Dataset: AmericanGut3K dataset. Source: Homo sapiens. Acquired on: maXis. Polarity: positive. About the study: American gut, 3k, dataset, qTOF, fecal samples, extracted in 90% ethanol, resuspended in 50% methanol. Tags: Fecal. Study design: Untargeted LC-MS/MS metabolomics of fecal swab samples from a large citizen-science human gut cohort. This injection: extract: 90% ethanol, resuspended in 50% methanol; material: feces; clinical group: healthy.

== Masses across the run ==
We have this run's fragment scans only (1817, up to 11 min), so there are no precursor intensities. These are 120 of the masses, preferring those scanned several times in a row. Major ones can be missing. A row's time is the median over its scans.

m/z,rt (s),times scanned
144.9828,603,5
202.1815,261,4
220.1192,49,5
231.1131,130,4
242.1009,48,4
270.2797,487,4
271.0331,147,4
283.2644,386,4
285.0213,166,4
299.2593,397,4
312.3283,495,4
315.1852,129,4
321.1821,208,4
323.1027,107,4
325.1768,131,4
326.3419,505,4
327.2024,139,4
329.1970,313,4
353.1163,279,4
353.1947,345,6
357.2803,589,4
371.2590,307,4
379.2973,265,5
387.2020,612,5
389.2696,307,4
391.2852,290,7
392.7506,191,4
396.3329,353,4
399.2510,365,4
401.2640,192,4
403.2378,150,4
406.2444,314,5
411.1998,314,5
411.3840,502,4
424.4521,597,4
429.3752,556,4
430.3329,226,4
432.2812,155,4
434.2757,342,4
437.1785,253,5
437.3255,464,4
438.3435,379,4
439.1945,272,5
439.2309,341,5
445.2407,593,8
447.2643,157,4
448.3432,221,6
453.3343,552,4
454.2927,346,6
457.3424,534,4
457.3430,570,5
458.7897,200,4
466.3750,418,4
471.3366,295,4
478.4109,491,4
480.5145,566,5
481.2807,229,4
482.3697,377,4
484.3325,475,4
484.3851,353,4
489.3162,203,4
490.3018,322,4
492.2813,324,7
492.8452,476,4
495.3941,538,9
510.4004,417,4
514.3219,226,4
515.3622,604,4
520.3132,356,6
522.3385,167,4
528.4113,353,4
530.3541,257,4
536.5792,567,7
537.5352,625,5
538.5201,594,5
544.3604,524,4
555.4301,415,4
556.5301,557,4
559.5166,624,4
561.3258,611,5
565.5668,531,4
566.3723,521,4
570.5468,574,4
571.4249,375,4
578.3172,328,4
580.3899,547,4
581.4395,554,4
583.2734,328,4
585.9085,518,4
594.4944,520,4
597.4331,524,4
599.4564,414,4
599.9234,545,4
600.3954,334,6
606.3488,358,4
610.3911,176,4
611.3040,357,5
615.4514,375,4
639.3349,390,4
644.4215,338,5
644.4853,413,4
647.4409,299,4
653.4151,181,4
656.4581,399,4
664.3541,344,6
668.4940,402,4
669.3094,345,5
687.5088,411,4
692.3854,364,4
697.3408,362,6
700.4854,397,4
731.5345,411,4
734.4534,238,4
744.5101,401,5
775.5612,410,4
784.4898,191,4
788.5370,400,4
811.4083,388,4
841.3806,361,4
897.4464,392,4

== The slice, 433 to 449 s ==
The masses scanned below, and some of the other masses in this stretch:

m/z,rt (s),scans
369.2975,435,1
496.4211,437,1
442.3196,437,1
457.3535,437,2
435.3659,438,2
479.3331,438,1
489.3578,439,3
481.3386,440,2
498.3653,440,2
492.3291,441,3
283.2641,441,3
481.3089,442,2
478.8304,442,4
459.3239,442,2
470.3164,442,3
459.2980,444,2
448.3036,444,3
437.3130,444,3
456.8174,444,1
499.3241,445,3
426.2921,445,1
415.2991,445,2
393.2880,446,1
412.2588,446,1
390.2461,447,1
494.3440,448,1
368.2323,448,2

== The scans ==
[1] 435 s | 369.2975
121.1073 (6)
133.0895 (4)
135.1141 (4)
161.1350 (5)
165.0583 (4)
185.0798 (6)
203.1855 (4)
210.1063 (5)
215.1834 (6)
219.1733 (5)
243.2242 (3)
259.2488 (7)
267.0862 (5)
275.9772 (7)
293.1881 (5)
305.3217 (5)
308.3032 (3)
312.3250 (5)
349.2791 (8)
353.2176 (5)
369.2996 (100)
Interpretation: Ion formula probably C22H41O4+. This scan alone may not settle the call.

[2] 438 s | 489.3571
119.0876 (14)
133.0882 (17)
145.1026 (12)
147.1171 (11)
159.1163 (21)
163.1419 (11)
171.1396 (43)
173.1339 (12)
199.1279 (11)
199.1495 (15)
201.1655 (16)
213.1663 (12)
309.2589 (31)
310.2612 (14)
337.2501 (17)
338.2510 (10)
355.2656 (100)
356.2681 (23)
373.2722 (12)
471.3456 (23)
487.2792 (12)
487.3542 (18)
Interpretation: The ion is C30H49O5+. This scan alone may not settle the call.

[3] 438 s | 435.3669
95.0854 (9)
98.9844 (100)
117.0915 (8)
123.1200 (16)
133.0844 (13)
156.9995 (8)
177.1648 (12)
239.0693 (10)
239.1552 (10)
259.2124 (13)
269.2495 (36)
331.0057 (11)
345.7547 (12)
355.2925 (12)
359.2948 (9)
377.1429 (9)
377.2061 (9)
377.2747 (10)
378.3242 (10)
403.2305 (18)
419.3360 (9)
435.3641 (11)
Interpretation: Ion formula probably C24H51O6+. This scan alone may not settle the call. Some main peaks are unassigned, so the spectrum may be mixed.

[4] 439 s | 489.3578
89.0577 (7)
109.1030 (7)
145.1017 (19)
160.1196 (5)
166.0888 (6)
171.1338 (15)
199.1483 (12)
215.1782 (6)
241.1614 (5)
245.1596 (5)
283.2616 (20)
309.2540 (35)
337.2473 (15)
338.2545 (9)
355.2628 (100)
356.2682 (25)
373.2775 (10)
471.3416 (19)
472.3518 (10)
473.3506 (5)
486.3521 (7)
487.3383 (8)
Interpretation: The ion is C30H49O5+. This scan alone may not settle the call. Estimated probability 0.97.
Peak assignments: 145.1017 C11H13+; 199.1483 C15H19+; 215.1782 C16H23+; 283.2616 C18H35O2+; 355.2628 C24H35O2+; 472.3518 C30H48O4+•

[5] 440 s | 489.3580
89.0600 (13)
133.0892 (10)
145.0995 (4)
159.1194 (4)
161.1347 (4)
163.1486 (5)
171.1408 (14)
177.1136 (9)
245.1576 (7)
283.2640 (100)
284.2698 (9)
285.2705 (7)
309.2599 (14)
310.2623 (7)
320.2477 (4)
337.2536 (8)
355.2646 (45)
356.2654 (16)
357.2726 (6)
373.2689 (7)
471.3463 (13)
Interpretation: Ion formula probably C30H49O5+. Estimated probability 0.68.
Ranked candidates for C30H48O5 [M+H]+: COC(=O)CCC(C)C1CCC2C3C(=O)CC4CC(OC5CCCCO5)CCC4(C)C3CCC12C: 10%; CC(CCC(=O)OC1CCC(O)CC1)C1CCC2C3CCC4CC(O)CCC4(C)C3CC(=O)C12C (in silico): 9%; CC(CCC(=O)OC1CCC(O)CC1)C1CCC2C3C(=O)CC4CC(O)CCC4(C)C3CCC12C (in silico): 3%; other: 78%
Peak assignments: 163.1486 C12H19+; 283.2640 C18H35O2+; 355.2646 C24H35O2+; 471.3463 C30H47O4+ loss of H2O

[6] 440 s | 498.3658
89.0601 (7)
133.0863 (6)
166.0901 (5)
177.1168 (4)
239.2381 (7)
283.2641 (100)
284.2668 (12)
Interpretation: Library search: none. No confident formula. Low-mass fragments fit 89.0601 C4H9O2+.

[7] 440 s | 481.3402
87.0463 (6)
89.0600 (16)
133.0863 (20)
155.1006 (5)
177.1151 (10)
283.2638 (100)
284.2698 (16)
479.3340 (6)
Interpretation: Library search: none. No confident formula. Low-mass fragments fit 89.0600 C4H9O2+. Possible markers: 89.0600 (polyethylene glycol unit).

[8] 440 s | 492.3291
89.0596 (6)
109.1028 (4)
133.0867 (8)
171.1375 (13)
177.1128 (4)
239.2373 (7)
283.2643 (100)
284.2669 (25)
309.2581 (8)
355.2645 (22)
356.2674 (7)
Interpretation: Ion formula probably C28H46NO6+. This scan alone may not settle the call. Estimated probability 0.66.
Peak assignments: 171.1375 C10H19O2+; 239.2373 C16H31O+; 283.2643 C18H35O2+; 309.2581 C23H33+; 355.2645 C24H35O2+

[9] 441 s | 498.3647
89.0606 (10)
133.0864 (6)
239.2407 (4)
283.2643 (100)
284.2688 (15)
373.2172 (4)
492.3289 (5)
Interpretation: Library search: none. No confident formula. Low-mass fragments fit 89.0606 C4H9O2+.

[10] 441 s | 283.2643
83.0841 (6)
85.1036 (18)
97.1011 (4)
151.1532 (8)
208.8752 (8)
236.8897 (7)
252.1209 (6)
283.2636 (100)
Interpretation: The ion is C18H35O2+. This scan alone may not settle the call.

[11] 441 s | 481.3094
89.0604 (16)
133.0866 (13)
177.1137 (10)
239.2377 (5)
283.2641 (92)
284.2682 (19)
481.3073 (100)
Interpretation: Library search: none. No confident formula. Low-mass fragments fit 89.0604 C4H9O2+. Possible markers: 89.0604 (polyethylene glycol unit).

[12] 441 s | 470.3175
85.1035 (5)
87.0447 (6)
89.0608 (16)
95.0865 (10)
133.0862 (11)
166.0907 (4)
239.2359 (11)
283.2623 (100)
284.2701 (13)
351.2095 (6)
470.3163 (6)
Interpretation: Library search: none. No confident formula. Low-mass fragments fit 87.0447 C4H7O2+.

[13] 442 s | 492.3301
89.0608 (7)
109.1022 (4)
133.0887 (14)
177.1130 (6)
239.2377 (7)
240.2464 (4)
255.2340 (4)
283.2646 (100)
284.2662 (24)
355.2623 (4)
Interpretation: Ion formula probably C28H46NO6+. This scan alone may not settle the call.

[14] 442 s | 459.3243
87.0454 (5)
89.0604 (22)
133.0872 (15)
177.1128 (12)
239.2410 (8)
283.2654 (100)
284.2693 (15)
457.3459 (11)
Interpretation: Ion formula probably C27H43N2O4+. This scan alone may not settle the call.

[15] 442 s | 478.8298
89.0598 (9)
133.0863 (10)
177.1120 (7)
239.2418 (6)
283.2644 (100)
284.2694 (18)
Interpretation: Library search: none. No confident formula. Low-mass fragments fit 89.0598 C4H9O2+.

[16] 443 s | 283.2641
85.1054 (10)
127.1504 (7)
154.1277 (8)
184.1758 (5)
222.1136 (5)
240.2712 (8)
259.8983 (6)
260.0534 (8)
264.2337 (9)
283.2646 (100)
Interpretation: Ion formula probably C18H35O2+. This scan alone may not settle the call.

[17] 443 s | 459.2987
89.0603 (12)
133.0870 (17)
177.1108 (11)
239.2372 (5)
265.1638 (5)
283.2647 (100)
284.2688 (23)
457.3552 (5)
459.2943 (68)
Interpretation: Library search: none. No confident formula. Precursor loses C6H8O6 to 283.2647. Low-mass fragments fit 89.0603 C4H9O2+.

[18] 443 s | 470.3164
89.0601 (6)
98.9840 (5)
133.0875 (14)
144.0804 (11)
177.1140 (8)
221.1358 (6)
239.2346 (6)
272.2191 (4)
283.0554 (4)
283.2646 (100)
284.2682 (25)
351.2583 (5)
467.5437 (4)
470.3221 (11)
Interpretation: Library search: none. No confident formula. Low-mass fragments fit 144.0804 C10H10N+, 89.0601 C4H9O2+.

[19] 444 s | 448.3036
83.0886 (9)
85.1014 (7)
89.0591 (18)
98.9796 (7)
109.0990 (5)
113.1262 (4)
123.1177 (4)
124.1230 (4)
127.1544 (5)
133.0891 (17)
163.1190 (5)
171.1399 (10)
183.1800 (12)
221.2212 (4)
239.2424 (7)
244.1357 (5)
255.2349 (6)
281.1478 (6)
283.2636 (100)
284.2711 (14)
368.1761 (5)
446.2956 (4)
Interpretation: Ion formula probably C26H42NO5+. This scan alone may not settle the call. Estimated probability 0.80.
Peak assignments: 85.1014 C6H13+; 283.2636 C18H35O2+

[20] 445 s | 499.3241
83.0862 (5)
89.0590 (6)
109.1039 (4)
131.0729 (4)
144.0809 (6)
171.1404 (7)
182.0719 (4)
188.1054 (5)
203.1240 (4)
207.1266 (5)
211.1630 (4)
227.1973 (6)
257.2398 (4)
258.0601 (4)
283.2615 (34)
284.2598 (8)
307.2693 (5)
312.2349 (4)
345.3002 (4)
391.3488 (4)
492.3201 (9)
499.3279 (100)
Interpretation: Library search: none. No confident formula. Low-mass fragments fit 144.0809 C10H10N+, 89.0590 C4H9O2+, 83.0862 C6H11+. Possible markers: 89.0590 (polyethylene glycol unit).

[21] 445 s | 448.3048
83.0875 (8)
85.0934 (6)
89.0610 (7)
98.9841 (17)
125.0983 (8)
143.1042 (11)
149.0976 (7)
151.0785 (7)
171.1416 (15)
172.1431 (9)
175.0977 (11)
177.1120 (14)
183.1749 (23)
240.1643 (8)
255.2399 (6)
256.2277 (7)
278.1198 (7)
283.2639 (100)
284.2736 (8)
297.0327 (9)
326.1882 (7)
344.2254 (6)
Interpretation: Ion formula probably C26H42NO5+. This scan alone may not settle the call. Estimated probability 0.80.
Peak assignments: 175.0977 C11H13NO+•; 183.1749 C12H23O+; 256.2277 C15H30NO2+; 283.2639 C18H35O2+

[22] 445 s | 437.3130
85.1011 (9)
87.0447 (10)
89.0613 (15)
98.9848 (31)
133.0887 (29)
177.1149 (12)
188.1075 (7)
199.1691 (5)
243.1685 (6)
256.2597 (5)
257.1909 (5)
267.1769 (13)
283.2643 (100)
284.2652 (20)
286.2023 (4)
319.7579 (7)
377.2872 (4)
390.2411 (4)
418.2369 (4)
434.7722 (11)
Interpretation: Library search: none. No confident formula. Low-mass fragments fit 87.0447 C4H7O2+, 85.1011 C6H13+.

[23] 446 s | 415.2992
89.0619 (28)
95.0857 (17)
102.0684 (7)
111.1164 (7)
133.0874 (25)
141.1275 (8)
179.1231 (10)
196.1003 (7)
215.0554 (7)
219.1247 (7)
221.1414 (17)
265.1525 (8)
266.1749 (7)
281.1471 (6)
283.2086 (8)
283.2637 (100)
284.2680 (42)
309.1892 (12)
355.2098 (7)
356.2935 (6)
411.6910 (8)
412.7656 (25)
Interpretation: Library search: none. No confident formula. Low-mass fragments fit 141.1275 C9H17O+, 111.1164 C8H15+, 95.0857 C7H11+.

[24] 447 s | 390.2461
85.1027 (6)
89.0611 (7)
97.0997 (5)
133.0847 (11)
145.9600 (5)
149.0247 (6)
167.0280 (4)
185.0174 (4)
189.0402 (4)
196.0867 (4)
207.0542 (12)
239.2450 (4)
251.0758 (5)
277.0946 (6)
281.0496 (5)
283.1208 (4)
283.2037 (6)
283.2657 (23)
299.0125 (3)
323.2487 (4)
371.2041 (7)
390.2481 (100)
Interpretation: Ion formula probably C23H36NO2S+. This scan alone may not settle the call.

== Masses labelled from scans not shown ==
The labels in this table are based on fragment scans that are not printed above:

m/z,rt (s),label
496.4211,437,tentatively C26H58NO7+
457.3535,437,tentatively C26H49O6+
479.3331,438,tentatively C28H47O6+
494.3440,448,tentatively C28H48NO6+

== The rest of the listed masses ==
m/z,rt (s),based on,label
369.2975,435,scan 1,tentatively C22H41O4+
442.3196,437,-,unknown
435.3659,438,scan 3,tentatively C24H51O6+ (the spectrum may be mixed)
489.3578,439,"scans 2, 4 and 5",probably C30H49O5+
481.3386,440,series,"likely a PEG-type polymer or detergent, one of a series 44.026 Da apart in neutral mass"
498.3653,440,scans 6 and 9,unknown
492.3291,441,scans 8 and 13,tentatively C28H46NO6+
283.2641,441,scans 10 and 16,probably C18H35O2+
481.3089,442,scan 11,unknown
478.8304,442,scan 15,unknown
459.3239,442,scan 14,tentatively C27H43N2O4+
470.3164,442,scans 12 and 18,unknown
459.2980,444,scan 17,unknown
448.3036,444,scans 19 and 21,tentatively C26H42NO5+
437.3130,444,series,"likely a PEG-type polymer or detergent, one of a series 44.026 Da apart in neutral mass"
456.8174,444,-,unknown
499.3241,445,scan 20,unknown
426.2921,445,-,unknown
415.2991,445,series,"likely a PEG-type polymer or detergent, one of a series 44.026 Da apart in neutral mass"
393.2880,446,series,"likely a PEG-type polymer or detergent, one of a series 44.026 Da apart in neutral mass"
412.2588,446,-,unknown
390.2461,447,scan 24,tentatively C23H36NO2S+
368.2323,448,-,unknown